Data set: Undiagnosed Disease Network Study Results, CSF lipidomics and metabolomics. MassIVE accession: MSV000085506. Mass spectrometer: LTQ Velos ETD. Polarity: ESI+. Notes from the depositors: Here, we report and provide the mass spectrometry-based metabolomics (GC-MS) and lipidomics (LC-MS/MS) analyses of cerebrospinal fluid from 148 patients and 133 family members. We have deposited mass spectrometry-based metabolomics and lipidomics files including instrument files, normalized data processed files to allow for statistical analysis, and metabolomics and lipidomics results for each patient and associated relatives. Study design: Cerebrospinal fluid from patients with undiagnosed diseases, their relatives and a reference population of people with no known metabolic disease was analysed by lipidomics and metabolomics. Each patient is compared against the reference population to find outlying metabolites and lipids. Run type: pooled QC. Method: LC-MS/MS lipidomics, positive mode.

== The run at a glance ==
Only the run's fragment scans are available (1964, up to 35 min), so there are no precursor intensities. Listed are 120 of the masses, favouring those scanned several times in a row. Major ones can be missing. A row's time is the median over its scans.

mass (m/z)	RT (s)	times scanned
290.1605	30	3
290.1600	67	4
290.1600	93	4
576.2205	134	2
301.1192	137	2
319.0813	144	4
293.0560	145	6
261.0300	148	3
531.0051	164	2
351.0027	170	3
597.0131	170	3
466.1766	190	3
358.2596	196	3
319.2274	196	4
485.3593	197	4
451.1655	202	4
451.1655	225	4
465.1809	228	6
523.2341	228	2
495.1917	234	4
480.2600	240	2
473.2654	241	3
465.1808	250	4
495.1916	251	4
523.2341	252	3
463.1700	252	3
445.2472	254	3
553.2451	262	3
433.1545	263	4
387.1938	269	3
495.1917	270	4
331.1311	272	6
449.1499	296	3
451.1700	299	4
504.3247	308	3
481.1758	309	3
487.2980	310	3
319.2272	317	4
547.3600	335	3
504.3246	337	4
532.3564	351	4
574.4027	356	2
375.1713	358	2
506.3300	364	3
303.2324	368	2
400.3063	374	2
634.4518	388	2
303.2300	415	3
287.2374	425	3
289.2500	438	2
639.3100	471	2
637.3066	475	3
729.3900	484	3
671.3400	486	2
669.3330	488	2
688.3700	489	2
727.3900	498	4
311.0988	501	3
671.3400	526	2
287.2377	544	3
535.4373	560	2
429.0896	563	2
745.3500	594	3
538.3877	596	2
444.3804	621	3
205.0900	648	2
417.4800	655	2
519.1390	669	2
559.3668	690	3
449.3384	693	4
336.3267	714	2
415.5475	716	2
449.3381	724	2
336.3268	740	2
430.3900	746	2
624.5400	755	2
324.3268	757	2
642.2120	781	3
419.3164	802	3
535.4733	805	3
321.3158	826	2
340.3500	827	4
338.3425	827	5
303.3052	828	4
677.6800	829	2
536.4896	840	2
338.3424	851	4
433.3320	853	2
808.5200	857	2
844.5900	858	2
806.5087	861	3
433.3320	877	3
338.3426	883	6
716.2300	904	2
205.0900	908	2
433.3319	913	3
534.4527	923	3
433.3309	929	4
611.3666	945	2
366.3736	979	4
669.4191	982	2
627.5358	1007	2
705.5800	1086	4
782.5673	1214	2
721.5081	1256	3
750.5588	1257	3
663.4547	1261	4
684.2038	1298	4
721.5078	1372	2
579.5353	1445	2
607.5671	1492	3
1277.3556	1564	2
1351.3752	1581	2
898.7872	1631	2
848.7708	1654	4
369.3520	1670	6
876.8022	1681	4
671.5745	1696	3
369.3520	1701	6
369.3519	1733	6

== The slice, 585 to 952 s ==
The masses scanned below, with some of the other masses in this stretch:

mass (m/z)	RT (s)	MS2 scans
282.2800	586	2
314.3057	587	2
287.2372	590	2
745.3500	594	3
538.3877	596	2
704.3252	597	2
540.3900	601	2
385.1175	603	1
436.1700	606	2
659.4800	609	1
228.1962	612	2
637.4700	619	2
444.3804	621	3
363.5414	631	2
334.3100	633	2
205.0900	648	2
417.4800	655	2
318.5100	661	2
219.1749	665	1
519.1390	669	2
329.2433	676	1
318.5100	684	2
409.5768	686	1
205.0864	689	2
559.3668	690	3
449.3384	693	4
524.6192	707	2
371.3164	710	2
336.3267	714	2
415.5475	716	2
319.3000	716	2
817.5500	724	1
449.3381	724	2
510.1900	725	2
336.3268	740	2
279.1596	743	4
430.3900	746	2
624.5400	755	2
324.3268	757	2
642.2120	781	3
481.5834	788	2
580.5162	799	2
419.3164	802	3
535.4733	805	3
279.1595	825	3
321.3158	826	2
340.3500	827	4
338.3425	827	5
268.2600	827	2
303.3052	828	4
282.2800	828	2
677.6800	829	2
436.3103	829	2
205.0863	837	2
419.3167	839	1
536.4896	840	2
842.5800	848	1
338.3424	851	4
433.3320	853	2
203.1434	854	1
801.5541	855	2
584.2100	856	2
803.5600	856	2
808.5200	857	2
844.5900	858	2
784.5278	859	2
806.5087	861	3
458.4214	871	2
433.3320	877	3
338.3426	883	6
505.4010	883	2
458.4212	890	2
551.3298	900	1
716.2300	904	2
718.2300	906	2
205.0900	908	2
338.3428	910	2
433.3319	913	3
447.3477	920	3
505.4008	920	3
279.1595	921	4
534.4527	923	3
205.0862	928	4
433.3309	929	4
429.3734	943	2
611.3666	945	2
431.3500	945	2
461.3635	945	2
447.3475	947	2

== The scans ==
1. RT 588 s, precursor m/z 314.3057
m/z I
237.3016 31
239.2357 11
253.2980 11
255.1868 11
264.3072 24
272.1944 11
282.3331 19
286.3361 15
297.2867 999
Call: Best ion formula, uncertain: C19H40NO2+. Some main peaks are unassigned, so the spectrum may be mixed.

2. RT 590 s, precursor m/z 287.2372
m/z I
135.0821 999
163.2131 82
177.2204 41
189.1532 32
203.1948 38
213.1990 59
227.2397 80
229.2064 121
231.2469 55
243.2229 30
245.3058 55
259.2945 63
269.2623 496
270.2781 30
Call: The ion is C20H31O+. This scan alone may not settle the call. Some main peaks are unassigned, so the spectrum may be mixed.

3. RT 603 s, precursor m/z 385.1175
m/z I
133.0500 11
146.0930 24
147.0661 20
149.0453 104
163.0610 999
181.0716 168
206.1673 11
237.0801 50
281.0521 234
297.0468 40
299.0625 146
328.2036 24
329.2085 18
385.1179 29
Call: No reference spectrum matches. No formula scored well. Fragments with one fitting formula: 163.0610 C6H11O5+, 149.0453 C5H9O5+.

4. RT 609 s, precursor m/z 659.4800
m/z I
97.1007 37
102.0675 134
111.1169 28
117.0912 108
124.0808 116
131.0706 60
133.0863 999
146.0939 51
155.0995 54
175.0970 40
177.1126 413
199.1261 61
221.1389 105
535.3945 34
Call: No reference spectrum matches. No formula scored well. Fragments with one fitting formula: 133.0863 C6H13O3+, 131.0706 C6H11O3+, 117.0912 C6H13O2+.

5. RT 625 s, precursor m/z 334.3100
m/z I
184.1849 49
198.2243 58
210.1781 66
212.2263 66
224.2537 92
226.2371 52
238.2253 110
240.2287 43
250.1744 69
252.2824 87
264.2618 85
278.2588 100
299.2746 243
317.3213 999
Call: Best ion formula, uncertain: C22H40NO+. This scan alone may not settle the call. Some main peaks are unassigned, so the spectrum may be mixed.

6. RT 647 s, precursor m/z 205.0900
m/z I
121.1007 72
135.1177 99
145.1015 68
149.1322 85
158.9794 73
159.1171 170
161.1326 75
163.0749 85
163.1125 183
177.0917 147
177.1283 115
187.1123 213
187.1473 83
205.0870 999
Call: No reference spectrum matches. No formula scored well.

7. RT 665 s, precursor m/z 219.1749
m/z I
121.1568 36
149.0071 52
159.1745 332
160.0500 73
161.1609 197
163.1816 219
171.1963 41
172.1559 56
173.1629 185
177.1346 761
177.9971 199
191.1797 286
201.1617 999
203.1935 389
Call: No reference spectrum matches. No formula scored well. Mass differences fit CO to 191.1797.

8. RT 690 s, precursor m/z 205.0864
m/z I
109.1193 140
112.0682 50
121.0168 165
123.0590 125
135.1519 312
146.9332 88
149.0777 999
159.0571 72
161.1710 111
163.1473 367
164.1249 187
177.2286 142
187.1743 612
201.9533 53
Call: Best ion formula, uncertain: C12H13O3+. This scan alone may not settle the call. Some main peaks are unassigned, so the spectrum may be mixed.

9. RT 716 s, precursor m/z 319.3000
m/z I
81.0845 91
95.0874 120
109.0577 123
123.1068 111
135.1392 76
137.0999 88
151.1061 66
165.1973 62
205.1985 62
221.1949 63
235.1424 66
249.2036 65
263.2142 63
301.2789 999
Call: The ion is C22H39O+. This scan alone may not settle the call. Some main peaks are unassigned, so the spectrum may be mixed.

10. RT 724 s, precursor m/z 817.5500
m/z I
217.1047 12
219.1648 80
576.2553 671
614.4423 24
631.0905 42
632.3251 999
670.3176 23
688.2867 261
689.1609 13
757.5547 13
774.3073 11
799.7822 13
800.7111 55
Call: Best ion formula, uncertain: C48H73N4O7+. This scan alone may not settle the call.

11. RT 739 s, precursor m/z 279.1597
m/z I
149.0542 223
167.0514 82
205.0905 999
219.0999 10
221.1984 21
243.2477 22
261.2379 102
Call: Likely formula C16H22O4 ([M+H]+, ion C16H23O4+). Some main peaks are unassigned, so the spectrum may be mixed.

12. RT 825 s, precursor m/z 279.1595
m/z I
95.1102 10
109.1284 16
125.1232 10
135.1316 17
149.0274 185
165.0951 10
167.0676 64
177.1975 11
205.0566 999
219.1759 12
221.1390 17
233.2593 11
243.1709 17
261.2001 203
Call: The ion is C16H23O4+. This scan alone may not settle the call. Some main peaks are unassigned, so the spectrum may be mixed.

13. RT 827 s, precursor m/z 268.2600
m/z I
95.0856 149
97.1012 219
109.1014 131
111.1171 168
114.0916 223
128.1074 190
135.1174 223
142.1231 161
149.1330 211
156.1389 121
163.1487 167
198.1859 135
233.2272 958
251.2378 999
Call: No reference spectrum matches. No formula scored well.

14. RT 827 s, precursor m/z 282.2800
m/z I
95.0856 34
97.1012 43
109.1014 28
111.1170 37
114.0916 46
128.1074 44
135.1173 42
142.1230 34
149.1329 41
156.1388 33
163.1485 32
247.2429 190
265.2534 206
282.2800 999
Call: A weak lead: FA 18:1 amide, C18H35NO, [M+H]+.
Peak assignments:
  95.0856 C7H11+
  97.1012 C7H13+
  109.1014 C8H13+
  111.1170 C8H15+
  114.0916 C6H12NO+
  128.1074 C7H14NO+
  135.1173 C10H15+
  142.1230 C8H16NO+
  149.1329 C11H17+
  156.1388 C9H18NO+
  247.2429 C18H31+ loss of H2O + NH3
  265.2534 C18H33O+ loss of NH3
  282.2800 C18H36NO+ (precursor)

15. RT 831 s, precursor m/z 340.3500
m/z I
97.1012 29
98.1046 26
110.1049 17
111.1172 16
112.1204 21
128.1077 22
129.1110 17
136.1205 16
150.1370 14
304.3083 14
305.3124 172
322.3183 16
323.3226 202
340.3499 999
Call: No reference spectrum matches. No formula scored well. Mass differences fit H2O + NH3 to 305.3124. Fragments with one fitting formula: 128.1077 C7H14NO+, 111.1172 C8H15+, 97.1012 C7H13+.

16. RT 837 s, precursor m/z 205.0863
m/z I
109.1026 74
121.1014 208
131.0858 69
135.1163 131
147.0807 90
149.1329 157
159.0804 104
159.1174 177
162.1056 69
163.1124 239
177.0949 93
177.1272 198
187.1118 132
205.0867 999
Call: The ion is C12H13O3+. This scan alone may not settle the call.

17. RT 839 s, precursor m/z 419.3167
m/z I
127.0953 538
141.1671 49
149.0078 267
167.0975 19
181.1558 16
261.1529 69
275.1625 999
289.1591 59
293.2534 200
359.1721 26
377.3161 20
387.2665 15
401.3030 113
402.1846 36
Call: Best ion formula, uncertain: C26H43O4+. This scan alone may not settle the call.

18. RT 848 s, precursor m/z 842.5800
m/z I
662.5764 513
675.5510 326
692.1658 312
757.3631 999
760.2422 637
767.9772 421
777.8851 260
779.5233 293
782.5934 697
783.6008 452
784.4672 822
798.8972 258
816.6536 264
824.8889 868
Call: Best ion formula, uncertain: C50H76N5O6+. Another ion of the same compound would help confirm this.

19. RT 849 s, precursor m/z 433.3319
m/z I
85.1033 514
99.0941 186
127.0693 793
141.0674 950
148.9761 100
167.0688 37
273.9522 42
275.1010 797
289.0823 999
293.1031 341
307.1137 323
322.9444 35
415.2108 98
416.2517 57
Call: The ion is C27H45O4+. This scan alone may not settle the call. Some main peaks are unassigned, so the spectrum may be mixed.

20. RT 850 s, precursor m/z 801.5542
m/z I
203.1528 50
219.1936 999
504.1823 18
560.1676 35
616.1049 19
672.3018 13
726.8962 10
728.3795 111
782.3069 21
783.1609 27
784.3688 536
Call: Best ion formula, uncertain: C48H73N4O6+. This scan alone may not settle the call.

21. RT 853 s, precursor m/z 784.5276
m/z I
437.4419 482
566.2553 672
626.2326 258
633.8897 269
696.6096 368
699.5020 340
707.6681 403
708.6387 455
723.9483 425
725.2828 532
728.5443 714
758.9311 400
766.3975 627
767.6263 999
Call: Best ion formula, uncertain: C48H70N3O6+. Another ion of the same compound would help confirm this. Some main peaks are unassigned, so the spectrum may be mixed.

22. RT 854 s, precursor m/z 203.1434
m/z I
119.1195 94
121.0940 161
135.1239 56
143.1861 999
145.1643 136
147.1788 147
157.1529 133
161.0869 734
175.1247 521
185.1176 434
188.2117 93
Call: Best ion formula, uncertain: C14H19O+. This scan alone may not settle the call.

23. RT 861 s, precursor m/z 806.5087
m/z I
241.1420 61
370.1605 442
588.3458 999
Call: Likely formula C48H69N3O6 ([M+Na]+, ion C48H69N3NaO6+). Likely class: Benzene and substituted derivatives. This scan alone may not settle the call.
Peak assignments:
  241.1420 C11H22NaO4+
  370.1605 C28H20N+

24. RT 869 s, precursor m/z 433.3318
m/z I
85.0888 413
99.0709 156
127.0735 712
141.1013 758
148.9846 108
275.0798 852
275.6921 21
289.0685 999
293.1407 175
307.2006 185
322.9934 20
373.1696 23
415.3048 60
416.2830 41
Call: Best ion formula, uncertain: C27H45O4+. This scan alone may not settle the call. Some main peaks are unassigned, so the spectrum may be mixed.

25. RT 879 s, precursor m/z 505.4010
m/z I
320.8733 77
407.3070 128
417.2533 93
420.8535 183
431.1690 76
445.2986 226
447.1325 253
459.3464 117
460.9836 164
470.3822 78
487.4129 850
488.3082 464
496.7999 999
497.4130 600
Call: Best ion formula, uncertain: C30H53N2O4+. This scan alone may not settle the call. Some main peaks are unassigned, so the spectrum may be mixed.

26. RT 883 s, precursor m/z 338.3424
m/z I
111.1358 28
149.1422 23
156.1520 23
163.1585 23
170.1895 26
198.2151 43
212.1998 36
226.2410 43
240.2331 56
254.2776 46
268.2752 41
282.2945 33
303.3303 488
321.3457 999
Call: Best ion formula, uncertain: C22H44NO+. This scan alone may not settle the call. Some main peaks are unassigned, so the spectrum may be mixed.

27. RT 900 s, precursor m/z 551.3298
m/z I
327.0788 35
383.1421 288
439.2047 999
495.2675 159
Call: Tentatively bis(2,4-ditert-butylphenyl) phenyl phosphate, CC(C)(C)c1ccc(OP(=O)(Oc2ccccc2)Oc2ccc(C(C)(C)C)cc2C(C)(C)C)c(C(C)(C)C)c1 (C34H47O4P, [M+H]+). Likely class: Organic phosphoric acids and derivatives.
Possible structures for C34H47O4P [M+H]+ (probability):
  55% bis(2,4-ditert-butylphenyl) phenyl phosphate, CC(C)(C)c1ccc(OP(=O)(Oc2ccccc2)Oc2ccc(C(C)(C)C)cc2C(C)(C)C)c(C(C)(C)C)c1
  45% something else
Peak assignments:
  383.1421 C22H24O4P+
  439.2047 C26H32O4P+
  495.2675 C30H40O4P+ loss of C4H8

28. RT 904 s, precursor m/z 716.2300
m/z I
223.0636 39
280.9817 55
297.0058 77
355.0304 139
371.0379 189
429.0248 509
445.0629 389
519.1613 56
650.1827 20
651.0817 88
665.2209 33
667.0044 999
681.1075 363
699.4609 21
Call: Reads as siloxane background ion. This scan alone may not settle the call.

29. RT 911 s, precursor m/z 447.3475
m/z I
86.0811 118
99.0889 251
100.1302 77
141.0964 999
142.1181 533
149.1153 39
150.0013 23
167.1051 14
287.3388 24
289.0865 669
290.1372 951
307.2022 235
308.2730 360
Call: Best ion formula, uncertain: C28H47O4+. Some main peaks are unassigned, so the spectrum may be mixed.

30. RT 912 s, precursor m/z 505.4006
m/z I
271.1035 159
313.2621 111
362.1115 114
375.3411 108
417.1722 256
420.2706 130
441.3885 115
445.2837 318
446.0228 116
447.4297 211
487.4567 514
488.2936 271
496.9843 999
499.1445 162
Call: Best ion formula, uncertain: C30H53N2O4+. This scan alone may not settle the call. Some main peaks are unassigned, so the spectrum may be mixed.

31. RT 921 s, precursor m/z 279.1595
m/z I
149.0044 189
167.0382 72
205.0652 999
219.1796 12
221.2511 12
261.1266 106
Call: The ion is C16H23O4+. This scan alone may not settle the call. Some main peaks are unassigned, so the spectrum may be mixed.

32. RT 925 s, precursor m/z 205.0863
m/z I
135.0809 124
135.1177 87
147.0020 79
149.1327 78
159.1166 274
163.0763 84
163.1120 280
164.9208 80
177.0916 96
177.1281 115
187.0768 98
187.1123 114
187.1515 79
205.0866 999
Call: Best ion formula, uncertain: C12H13O3+. This scan alone may not settle the call.

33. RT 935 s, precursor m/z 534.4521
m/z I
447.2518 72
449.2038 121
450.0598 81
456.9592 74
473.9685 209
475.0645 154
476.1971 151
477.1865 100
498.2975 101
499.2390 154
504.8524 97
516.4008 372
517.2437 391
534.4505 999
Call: Best ion formula, uncertain: C33H60NO4+. This scan alone may not settle the call. Some main peaks are unassigned, so the spectrum may be mixed.

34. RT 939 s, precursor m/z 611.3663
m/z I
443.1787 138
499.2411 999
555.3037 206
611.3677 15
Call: Best ion formula, uncertain: C40H52O3P+. Likely class: Benzene and substituted derivatives.
Possible structures for C40H51O3P [M+H]+ (probability):
  10% CC(C)(C)c1ccc(OP(Oc2ccc(-c3ccccc3)cc2)Oc2ccc(C(C)(C)C)cc2C(C)(C)C)c(C(C)(C)C)c1 (in silico)
  90% something else
Peak assignments:
  443.1787 C28H28O3P+
  499.2411 C32H36O3P+
  555.3037 C36H44O3P+ loss of C4H8
  611.3677 C40H52O3P+ (precursor)

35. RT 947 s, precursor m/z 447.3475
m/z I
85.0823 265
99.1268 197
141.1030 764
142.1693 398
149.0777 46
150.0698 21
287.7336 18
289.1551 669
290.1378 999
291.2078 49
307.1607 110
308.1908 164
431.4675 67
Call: Best ion formula, uncertain: C28H47O4+. This scan alone may not settle the call. Some main peaks are unassigned, so the spectrum may be mixed.

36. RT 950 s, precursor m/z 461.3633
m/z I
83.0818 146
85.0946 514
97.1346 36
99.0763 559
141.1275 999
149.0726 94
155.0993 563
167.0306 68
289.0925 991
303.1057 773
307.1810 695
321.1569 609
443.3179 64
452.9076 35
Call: Best ion formula, uncertain: C29H49O4+. Some main peaks are unassigned, so the spectrum may be mixed.

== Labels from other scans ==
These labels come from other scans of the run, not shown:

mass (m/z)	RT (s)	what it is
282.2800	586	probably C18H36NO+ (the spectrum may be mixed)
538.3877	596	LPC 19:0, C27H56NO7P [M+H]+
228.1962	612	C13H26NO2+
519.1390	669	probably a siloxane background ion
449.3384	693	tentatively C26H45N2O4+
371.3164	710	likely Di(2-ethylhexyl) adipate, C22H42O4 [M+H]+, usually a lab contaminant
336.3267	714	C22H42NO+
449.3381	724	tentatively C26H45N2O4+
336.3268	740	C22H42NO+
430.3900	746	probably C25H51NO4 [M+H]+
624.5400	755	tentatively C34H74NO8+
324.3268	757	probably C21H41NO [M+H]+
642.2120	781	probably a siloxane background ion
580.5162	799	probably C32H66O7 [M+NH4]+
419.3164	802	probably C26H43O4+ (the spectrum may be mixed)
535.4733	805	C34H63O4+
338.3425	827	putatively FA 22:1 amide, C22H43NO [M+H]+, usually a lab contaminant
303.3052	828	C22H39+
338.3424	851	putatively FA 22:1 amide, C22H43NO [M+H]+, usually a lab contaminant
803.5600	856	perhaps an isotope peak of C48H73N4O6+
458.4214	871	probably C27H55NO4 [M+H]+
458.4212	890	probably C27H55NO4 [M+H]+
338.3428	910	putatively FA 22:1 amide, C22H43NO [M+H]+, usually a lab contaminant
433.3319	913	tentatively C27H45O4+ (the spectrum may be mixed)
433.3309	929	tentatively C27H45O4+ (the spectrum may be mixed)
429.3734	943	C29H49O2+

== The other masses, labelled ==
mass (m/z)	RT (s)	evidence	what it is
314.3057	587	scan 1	tentatively C19H40NO2+ (the spectrum may be mixed)
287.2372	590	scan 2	probably C20H31O+ (the spectrum may be mixed)
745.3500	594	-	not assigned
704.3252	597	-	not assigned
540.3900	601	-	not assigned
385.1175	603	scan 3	not assigned
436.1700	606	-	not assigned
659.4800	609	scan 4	not assigned
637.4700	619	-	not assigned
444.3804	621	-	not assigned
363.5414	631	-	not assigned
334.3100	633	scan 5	tentatively C22H40NO+ (the spectrum may be mixed)
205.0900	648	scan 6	not assigned
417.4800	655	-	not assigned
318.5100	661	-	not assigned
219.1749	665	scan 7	not assigned
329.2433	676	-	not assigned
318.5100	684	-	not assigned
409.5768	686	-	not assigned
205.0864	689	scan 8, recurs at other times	tentatively C12H13O3+ (the spectrum may be mixed) (perhaps background, or a peak's tail)
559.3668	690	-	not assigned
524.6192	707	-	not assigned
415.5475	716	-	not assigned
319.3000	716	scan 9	probably C22H39O+ (the spectrum may be mixed)
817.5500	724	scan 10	tentatively C48H73N4O7+
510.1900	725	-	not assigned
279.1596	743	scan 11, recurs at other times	probably C16H22O4 [M+H]+ (the spectrum may be mixed) (perhaps background, or a peak's tail)
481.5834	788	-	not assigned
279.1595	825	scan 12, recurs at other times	probably C16H23O4+ (the spectrum may be mixed) (perhaps background, or a peak's tail)
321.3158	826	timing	probably [M+H-NH3]+ of the molecule that gives 338.3425 (putatively FA 22:1 amide), usually a lab contaminant
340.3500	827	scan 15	not assigned
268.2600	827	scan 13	not assigned
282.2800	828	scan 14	tentatively FA 18:1 amide, C18H35NO [M+H]+, usually a lab contaminant
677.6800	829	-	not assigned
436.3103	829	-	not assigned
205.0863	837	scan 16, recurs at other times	probably C12H13O3+ (perhaps background, or a peak's tail)
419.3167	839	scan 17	tentatively C26H43O4+
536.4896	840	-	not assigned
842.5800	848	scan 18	tentatively C50H76N5O6+
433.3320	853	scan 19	probably C27H45O4+ (the spectrum may be mixed)
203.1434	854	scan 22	tentatively C14H19O+
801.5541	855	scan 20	tentatively C48H73N4O6+
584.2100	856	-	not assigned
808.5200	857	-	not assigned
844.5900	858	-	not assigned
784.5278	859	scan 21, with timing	probably [M+H]+ of the molecule that gives 806.5087 (C48H69N3O6)
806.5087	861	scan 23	probably C48H69N3O6 [M+Na]+
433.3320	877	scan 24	tentatively C27H45O4+ (the spectrum may be mixed)
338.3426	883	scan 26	tentatively C22H44NO+ (the spectrum may be mixed)
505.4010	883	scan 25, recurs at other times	tentatively C30H53N2O4+ (the spectrum may be mixed) (perhaps background, or a peak's tail)
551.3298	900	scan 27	tentatively bis(2,4-ditert-butylphenyl) phenyl phosphate, C34H47O4P [M+H]+, usually a lab contaminant
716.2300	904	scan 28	probably a siloxane background ion
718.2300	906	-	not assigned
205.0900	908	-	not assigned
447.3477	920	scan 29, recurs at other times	tentatively C28H47O4+ (the spectrum may be mixed) (perhaps background, or a peak's tail)
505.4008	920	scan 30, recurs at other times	tentatively C30H53N2O4+ (the spectrum may be mixed) (perhaps background, or a peak's tail)
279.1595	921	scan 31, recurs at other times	probably C16H23O4+ (the spectrum may be mixed) (perhaps background, or a peak's tail)
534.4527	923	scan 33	tentatively C33H60NO4+ (the spectrum may be mixed)
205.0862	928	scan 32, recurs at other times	tentatively C12H13O3+ (perhaps background, or a peak's tail)
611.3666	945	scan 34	tentatively C40H52O3P+
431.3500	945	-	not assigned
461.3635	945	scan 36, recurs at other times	tentatively C29H49O4+ (the spectrum may be mixed) (perhaps background, or a peak's tail)
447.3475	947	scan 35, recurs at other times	tentatively C28H47O4+ (the spectrum may be mixed) (perhaps background, or a peak's tail)

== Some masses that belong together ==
- At 827 s, 2 masses probably come from one molecule, putatively FA 22:1 amide (C22H43NO), usually a lab contaminant: 338.3425 [M+H]+ and 321.3158 [M+H-NH3]+.
- At 861 s, 2 masses probably come from one molecule, C48H69N3O6: 806.5087 [M+Na]+ and 784.5278 [M+H]+.